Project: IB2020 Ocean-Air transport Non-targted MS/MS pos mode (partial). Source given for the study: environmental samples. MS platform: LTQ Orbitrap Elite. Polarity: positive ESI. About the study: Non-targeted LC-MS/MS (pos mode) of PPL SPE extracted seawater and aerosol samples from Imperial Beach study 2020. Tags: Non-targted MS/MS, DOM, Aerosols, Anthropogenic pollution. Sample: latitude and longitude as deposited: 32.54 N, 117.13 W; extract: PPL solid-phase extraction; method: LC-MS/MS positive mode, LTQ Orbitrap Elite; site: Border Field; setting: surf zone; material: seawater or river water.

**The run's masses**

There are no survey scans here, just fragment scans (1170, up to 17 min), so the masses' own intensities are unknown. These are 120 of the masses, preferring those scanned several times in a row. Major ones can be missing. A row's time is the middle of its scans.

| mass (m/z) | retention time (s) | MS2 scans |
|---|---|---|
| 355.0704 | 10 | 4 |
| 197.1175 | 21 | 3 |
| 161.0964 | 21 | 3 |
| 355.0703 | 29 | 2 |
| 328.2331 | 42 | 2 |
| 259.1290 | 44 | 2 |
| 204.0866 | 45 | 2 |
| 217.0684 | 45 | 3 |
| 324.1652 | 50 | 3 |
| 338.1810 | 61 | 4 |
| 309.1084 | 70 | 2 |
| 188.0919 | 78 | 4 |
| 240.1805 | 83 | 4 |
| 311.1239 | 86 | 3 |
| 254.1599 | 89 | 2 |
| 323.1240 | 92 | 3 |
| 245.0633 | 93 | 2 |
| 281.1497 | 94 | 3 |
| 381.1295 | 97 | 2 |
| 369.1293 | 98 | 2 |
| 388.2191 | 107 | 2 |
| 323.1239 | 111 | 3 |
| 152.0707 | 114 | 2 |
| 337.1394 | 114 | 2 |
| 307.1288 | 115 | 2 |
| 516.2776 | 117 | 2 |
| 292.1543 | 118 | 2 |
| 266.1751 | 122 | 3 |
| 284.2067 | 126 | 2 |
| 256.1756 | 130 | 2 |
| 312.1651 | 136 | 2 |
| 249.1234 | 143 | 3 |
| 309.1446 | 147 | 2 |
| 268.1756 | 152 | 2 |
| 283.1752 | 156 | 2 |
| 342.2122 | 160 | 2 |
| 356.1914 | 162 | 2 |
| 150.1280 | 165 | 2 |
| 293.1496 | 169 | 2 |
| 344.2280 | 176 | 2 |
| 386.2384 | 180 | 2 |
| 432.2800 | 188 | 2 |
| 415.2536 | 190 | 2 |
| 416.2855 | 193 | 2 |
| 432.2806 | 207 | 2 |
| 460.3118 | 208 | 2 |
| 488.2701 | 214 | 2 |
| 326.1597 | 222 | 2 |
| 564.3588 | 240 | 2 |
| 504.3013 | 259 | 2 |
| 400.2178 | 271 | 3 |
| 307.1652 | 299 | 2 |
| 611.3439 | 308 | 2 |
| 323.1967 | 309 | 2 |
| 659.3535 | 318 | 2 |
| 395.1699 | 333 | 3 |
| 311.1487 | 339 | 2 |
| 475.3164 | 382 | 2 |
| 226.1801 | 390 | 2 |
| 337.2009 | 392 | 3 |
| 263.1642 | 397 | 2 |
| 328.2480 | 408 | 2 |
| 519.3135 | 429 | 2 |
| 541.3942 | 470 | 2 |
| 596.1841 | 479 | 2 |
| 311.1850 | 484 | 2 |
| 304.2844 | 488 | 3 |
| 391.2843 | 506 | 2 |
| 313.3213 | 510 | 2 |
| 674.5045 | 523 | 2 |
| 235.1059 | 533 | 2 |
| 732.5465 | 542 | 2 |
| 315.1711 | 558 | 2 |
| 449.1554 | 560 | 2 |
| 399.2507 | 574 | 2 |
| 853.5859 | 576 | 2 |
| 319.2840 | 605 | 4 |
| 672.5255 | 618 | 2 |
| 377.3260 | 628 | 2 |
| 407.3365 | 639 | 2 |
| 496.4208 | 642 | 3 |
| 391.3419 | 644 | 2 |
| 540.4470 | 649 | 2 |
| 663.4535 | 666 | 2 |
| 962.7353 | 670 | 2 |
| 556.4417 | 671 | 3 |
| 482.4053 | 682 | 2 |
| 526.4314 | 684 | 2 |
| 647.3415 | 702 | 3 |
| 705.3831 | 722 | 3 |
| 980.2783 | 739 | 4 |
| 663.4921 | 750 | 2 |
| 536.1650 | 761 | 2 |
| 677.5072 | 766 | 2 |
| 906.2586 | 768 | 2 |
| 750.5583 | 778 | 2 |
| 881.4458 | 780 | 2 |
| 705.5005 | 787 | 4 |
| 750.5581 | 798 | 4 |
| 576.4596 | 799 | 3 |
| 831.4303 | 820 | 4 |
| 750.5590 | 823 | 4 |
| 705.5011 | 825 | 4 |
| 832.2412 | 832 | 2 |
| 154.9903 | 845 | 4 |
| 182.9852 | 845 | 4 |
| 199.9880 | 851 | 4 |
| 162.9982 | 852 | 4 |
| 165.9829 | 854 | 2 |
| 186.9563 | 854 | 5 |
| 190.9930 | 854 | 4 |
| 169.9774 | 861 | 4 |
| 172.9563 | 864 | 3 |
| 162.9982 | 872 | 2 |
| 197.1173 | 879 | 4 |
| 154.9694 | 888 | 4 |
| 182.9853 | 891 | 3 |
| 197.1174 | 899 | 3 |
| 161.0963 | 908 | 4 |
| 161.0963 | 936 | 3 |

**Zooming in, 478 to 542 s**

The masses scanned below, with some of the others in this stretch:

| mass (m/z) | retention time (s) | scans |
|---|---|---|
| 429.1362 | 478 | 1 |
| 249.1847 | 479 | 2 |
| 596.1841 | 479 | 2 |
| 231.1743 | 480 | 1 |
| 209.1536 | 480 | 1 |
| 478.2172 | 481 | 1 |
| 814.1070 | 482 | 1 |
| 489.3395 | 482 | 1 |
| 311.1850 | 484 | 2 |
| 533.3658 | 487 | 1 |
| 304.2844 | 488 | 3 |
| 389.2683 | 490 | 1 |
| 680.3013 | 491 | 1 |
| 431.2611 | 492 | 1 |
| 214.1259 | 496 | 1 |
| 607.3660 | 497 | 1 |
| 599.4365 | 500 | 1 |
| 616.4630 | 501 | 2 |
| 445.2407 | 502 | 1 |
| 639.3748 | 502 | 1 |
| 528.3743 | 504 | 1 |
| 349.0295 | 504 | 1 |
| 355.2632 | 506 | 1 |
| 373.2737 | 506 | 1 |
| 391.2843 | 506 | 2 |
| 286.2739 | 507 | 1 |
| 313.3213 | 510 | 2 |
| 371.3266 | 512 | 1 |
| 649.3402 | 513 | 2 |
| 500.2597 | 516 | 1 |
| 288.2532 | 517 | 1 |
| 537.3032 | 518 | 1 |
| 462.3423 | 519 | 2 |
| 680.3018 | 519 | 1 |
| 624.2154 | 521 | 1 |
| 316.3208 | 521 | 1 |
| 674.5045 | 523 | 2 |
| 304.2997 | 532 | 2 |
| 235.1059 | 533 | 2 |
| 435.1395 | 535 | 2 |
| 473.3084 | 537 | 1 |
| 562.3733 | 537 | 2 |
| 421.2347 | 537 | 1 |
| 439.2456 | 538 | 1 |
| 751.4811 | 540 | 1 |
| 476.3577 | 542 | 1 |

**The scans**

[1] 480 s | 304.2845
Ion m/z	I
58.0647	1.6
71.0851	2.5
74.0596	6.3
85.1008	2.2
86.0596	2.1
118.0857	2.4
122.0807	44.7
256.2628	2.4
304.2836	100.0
Tentatively N,N-bis(2-hydroxyethyl)tridecan-1-amine oxide, CCCCCCCCCCCCC[N+]([O-])(CCO)CCO or a related isomer (C17H37NO3, [M+H]+). (p = 0.50).
Fragment ions: 304.2836 precursor; 256.2628 C16H34NO+ loss of CH4O2; 122.0807 C4H12NO3+ loss of C13H26; 118.0857 C5H12NO2+ loss of C12H26O; 86.0596 C4H8NO+; 85.1008 C6H13+; 74.0596 C3H8NO+; 71.0851 C5H11+

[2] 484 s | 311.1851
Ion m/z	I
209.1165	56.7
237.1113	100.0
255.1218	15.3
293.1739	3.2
Likely formula C17H26O5 ([M+H]+, ion C17H27O5+). (p = 0.83).
Fragment ions: 255.1218 C13H19O5+ loss of C4H8; 237.1113 C13H17O4+ loss of C4H10O; 209.1165 C12H17O3+ loss of C5H10O2

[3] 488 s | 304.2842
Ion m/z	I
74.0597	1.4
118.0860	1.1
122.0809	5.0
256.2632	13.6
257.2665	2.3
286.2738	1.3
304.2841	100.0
Tentatively N,N-bis(2-hydroxyethyl)tridecan-1-amine oxide, CCCCCCCCCCCCC[N+]([O-])(CCO)CCO or a related isomer (C17H37NO3, [M+H]+). (p = 0.69). Class: Organonitrogen compounds.
Fragment ions: 304.2841 precursor; 286.2738 C17H36NO2+ loss of H2O; 256.2632 C16H34NO+ loss of CH4O2; 122.0809 C4H12NO3+ loss of C13H26; 118.0860 C5H12NO2+ loss of C12H26O; 74.0597 C3H8NO+

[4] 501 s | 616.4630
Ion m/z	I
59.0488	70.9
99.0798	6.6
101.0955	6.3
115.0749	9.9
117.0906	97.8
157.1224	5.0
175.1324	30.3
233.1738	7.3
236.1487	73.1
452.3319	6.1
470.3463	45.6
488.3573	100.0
The ion is C30H66NO11+. (p = 0.97). Class: Organooxygen compounds.
Fragment ions: 236.1487 C10H22NO5+; 233.1738 C12H25O4+; 175.1324 C9H19O3+; 157.1224 C9H17O2+; 117.0906 C6H13O2+; 115.0749 C6H11O2+; 101.0955 C6H13O+; 99.0798 C6H11O+; 59.0488 C3H7O+

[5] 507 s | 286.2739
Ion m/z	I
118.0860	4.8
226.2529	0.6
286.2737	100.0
Likely formula C17H35NO2 ([M+H]+, ion C17H36NO2+). (p = 0.84). Class: Carboxylic acids and derivatives.
Fragment ions: 286.2737 precursor; 226.2529 C15H32N+ loss of C2H4O2; 118.0860 C5H12NO2+ loss of C12H24

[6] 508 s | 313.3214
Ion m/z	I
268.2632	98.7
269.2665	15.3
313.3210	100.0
Likely N-[3-(dimethylamino)propyl]tetradecanamide, CCCCCCCCCCCCCC(=O)NCCCN(C)C or a close isomer (C19H40N2O, [M+H]+). (p = 0.81). Class: Fatty Acyls.
Fragment ions: 313.3210 precursor; 268.2632 C17H34NO+ loss of C2H7N

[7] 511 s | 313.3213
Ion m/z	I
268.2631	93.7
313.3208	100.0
Likely N-[3-(dimethylamino)propyl]tetradecanamide, CCCCCCCCCCCCCC(=O)NCCCN(C)C or a close isomer (C19H40N2O, [M+H]+). (p = 0.73).
Fragment ions: 313.3208 precursor; 268.2631 C17H34NO+ loss of C2H7N

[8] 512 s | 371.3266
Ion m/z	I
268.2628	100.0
The ion is C21H43N2O3+. This scan alone may not settle the call. (p = 0.97).
Fragment ions: 268.2628 C17H34NO+ loss of C4H9NO2

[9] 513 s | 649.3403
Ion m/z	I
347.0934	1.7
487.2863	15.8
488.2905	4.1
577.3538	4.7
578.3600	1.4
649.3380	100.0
Best ion formula, uncertain: C29H54NaO14+.
Fragment ions: 649.3380 precursor; 577.3538 C27H54NaO11+ loss of C2O3; 487.2863 C23H44NaO9+ loss of C6H10O5; 347.0934 C12H20NaO10+

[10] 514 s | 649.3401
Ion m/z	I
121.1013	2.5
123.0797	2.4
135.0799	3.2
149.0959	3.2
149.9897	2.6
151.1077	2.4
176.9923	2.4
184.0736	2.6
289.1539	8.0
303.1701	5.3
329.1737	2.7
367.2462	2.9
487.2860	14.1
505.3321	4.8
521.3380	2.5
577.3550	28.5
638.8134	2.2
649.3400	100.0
Best ion formula, uncertain: C29H54NaO14+.
Fragment ions: 649.3400 precursor; 505.3321 C24H50NaO9+ loss of C5H4O5; 487.2860 C23H44NaO9+ loss of C6H10O5; 367.2462 C21H35O5+; 329.1737 C20H25O4+; 149.0959 C10H13O+; 135.0799 C9H11O+; 123.0797 C8H11O+; 121.1013 C9H13+

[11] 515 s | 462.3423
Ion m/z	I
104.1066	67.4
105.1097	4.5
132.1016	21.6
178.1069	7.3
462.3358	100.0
Tentatively LDGCC 14:0, CCCCCCCCCCCCCC(=O)OCC(O)COC(OCC[N+](C)(C)C)C(=O)[O-] or a related isomer (C24H47NO7, [M+H]+). (p = 0.63).
Fragment ions: 462.3358 precursor; 178.1069 C7H16NO4+; 132.1016 C6H14NO2+; 104.1066 C5H14NO+

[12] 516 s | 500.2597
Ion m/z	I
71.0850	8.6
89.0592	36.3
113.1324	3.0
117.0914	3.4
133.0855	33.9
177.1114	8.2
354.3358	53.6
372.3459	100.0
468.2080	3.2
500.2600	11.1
Fragments with one fitting formula: 133.0855 C6H13O3+, 89.0592 C4H9O2+, 71.0850 C5H11+. Often a marker: 133.0855 (polyethylene glycol unit), 89.0592 (polyethylene glycol unit); isomers are possible.

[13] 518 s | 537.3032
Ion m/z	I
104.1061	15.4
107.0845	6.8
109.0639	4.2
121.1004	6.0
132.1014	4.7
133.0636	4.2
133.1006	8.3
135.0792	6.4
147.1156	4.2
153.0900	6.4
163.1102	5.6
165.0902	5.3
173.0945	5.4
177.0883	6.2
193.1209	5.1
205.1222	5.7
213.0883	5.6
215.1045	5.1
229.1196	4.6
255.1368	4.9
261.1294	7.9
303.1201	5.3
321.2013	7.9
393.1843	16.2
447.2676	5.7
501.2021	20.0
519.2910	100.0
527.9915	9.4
Likely formula C27H46O9 ([M+Na]+, ion C27H46NaO9+). (p = 0.78).
Fragment ions: 519.2910 C27H44NaO8+ loss of H2O; 303.1201 C15H20NaO5+; 261.1294 C10H22NaO6+; 255.1368 C17H19O2+; 229.1196 C13H18NaO2+; 215.1045 C12H16NaO2+; 213.0883 C12H14NaO2+; 205.1222 C13H17O2+; 193.1209 C12H17O2+; 177.0883 C9H14NaO2+; 173.0945 C12H13O+; 165.0902 C10H13O2+; 153.0900 C9H13O2+; 147.1156 C11H15+; 135.0792 C9H11O+; 133.1006 C10H13+; 133.0636 C9H9O+; 121.1004 C9H13+; 109.0639 C7H9O+; 107.0845 C8H11+

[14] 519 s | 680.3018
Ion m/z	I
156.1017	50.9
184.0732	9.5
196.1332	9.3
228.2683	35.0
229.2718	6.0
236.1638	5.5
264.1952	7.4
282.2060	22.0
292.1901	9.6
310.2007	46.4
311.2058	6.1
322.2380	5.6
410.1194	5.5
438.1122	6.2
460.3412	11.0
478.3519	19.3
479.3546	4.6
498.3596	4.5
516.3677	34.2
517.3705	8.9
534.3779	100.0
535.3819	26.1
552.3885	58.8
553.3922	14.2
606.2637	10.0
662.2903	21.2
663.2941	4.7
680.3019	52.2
Precursor loses H2O to 662.2903. Fragments with one fitting formula: 156.1017 C8H14NO2+.

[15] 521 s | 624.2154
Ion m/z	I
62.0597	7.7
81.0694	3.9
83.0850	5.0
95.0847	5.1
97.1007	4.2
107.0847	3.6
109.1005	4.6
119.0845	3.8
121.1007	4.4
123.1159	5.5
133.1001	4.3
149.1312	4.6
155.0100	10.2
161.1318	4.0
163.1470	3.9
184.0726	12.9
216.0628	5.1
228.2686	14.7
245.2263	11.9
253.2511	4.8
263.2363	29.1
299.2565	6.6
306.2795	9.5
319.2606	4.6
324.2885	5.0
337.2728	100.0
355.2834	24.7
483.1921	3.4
Fragments with one fitting formula: 123.1159 C9H15+, 95.0847 C7H11+, 83.0850 C6H11+, 62.0597 C2H8NO+.

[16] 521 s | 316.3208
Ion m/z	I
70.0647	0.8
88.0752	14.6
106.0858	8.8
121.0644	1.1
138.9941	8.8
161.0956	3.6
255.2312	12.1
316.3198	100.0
The ion is C19H42NO2+.

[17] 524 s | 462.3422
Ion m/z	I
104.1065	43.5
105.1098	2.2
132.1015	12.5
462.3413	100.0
Tentatively LDGCC 14:0, CCCCCCCCCCCCCC(=O)OCC(O)COC(OCC[N+](C)(C)C)C(=O)[O-] or a related isomer (C24H47NO7, [M+H]+). (p = 0.63).
Fragment ions: 462.3413 precursor; 132.1015 C6H14NO2+; 104.1065 C5H14NO+

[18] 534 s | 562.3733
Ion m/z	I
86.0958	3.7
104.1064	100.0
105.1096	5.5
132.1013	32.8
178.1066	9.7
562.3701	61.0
Tentatively LDGCC 22:6, CCC=CCC=CCC=CCC=CCC=CCC=CCCC(=O)OCC(O)COC(OCC[N+](C)(C)C)C(=O)[O-] or a related isomer (C32H51NO7, [M+H]+). (p = 0.66).
Fragment ions: 562.3701 precursor; 178.1066 C7H16NO4+; 132.1013 C6H14NO2+; 104.1064 C5H14NO+

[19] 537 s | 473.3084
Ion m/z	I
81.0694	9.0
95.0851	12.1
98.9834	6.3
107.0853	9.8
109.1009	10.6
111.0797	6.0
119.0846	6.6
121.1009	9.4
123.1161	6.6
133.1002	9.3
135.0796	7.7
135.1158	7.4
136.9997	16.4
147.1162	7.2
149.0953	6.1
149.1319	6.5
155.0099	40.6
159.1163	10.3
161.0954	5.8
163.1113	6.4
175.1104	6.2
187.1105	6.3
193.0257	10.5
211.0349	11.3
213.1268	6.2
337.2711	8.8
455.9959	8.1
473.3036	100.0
Candidate ion formulas, none certain: C23H46NaO8+, score 0.13. Fragments with one fitting formula: 163.1113 C11H15O+, 159.1163 C12H15+, 149.1319 C11H17+, 149.0953 C10H13O+, 147.1162 C11H15+, 135.1158 C10H15+, 135.0796 C9H11O+, 133.1002 C10H13+, 123.1161 C9H15+, 121.1009 C9H13+, 119.0846 C9H11+, 111.0797 C7H11O+, 109.1009 C8H13+, 107.0853 C8H11+, 95.0851 C7H11+, 81.0694 C6H9+.

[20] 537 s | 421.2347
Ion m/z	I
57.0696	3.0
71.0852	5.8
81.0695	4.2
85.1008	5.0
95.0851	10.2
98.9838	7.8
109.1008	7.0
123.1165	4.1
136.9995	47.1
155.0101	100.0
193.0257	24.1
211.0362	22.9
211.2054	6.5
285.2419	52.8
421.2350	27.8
Probably LPG 14:0, C20H41O9P, as [M+H-2H2O]+. (p = 0.75).
Fragment ions: 421.2350 precursor; 285.2419 C17H33O3+ loss of C3H5O4P; 211.2054 C14H27O+; 211.0362 C6H12O6P+; 193.0257 C6H10O5P+; 155.0101 C3H8O5P+; 136.9995 C3H6O4P+; 123.1165 C9H15+; 109.1008 C8H13+; 98.9838 H4O4P+; 95.0851 C7H11+; 85.1008 C6H13+; 81.0695 C6H9+; 71.0852 C5H11+

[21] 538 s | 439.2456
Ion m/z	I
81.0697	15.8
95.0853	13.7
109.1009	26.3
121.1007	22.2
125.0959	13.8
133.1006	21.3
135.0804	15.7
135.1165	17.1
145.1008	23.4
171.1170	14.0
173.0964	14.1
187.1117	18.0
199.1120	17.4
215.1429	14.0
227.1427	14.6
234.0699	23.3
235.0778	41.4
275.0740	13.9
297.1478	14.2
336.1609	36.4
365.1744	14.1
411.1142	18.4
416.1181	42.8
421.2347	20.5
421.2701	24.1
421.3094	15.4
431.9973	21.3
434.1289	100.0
Precursor loses H2O to 421.2347. Fragments with one fitting formula: 145.1008 C11H13+, 135.1165 C10H15+, 135.0804 C9H11O+, 133.1006 C10H13+, 125.0959 C8H13O+, 121.1007 C9H13+, 109.1009 C8H13+, 95.0853 C7H11+, 81.0697 C6H9+.

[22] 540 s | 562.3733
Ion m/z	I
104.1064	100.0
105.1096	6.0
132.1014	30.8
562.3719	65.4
Tentatively LDGCC 22:6, CCC=CCC=CCC=CCC=CCC=CCC=CCCC(=O)OCC(O)COC(OCC[N+](C)(C)C)C(=O)[O-] or a related isomer (C32H51NO7, [M+H]+). (p = 0.66). Class: Glycerolipids.
Fragment ions: 562.3719 precursor; 132.1014 C6H14NO2+; 104.1064 C5H14NO+

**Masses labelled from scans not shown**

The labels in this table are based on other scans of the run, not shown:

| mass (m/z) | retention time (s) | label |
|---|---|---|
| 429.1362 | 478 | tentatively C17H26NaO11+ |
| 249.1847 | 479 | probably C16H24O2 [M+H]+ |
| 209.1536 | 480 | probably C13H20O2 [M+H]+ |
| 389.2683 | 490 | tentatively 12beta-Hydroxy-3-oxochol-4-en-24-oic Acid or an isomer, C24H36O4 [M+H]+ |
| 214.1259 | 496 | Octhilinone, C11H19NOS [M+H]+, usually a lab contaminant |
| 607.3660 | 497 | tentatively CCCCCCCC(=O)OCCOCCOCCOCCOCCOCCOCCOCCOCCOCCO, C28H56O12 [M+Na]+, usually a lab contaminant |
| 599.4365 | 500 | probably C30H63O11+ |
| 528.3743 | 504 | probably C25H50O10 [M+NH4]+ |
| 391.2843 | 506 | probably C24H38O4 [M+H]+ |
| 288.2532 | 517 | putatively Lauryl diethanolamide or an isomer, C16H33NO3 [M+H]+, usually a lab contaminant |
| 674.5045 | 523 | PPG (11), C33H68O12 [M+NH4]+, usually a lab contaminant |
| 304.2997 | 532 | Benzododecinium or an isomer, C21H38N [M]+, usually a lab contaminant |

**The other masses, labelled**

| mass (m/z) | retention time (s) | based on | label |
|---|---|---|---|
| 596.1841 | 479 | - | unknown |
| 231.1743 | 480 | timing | probably [M+H-H2O]+ of the molecule that gives 249.1847 (C16H24O2) |
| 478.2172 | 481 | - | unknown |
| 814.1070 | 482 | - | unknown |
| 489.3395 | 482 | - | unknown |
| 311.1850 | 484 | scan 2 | probably C17H26O5 [M+H]+ |
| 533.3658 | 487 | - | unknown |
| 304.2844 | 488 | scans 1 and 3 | tentatively N,N-bis(2-hydroxyethyl)tridecan-1-amine oxide or an isomer, C17H37NO3 [M+H]+, usually a lab contaminant |
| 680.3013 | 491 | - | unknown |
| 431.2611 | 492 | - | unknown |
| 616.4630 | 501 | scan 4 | C30H66NO11+ |
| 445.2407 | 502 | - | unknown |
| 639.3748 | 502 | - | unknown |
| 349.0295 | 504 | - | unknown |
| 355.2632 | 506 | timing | probably [M+H-2H2O]+ of the molecule that gives 391.2843 (C24H38O4) |
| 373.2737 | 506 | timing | probably [M+H-H2O]+ of the molecule that gives 391.2843 (C24H38O4) |
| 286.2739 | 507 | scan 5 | probably C17H35NO2 [M+H]+ |
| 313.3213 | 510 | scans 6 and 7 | likely N-[3-(dimethylamino)propyl]tetradecanamide or an isomer, C19H40N2O [M+H]+, usually a lab contaminant |
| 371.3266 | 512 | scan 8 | probably C21H43N2O3+ |
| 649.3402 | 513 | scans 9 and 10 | tentatively C29H54NaO14+ |
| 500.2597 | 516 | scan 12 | unknown |
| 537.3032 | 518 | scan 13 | probably C27H46O9 [M+Na]+ |
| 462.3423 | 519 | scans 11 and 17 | tentatively LDGCC 14:0 or an isomer, C24H47NO7 [M+H]+ |
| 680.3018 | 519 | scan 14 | unknown |
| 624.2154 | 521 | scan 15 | unknown |
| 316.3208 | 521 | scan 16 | probably C19H42NO2+ |
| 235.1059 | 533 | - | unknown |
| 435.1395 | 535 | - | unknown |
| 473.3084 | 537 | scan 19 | unknown |
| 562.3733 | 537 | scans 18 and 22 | tentatively LDGCC 22:6 or an isomer, C32H51NO7 [M+H]+ |
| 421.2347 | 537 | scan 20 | likely LPG 14:0, C20H41O9P [M+H-2H2O]+ |
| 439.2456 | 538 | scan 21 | unknown |
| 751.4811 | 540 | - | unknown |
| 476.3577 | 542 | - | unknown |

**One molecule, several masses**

- At 479 s, 2 masses probably come from one molecule, C16H24O2: 249.1847 [M+H]+ and 231.1743 [M+H-H2O]+.
- At 506 s, 3 masses probably come from one molecule, C24H38O4: 391.2843 [M+H]+, 373.2737 [M+H-H2O]+ and 355.2632 [M+H-2H2O]+.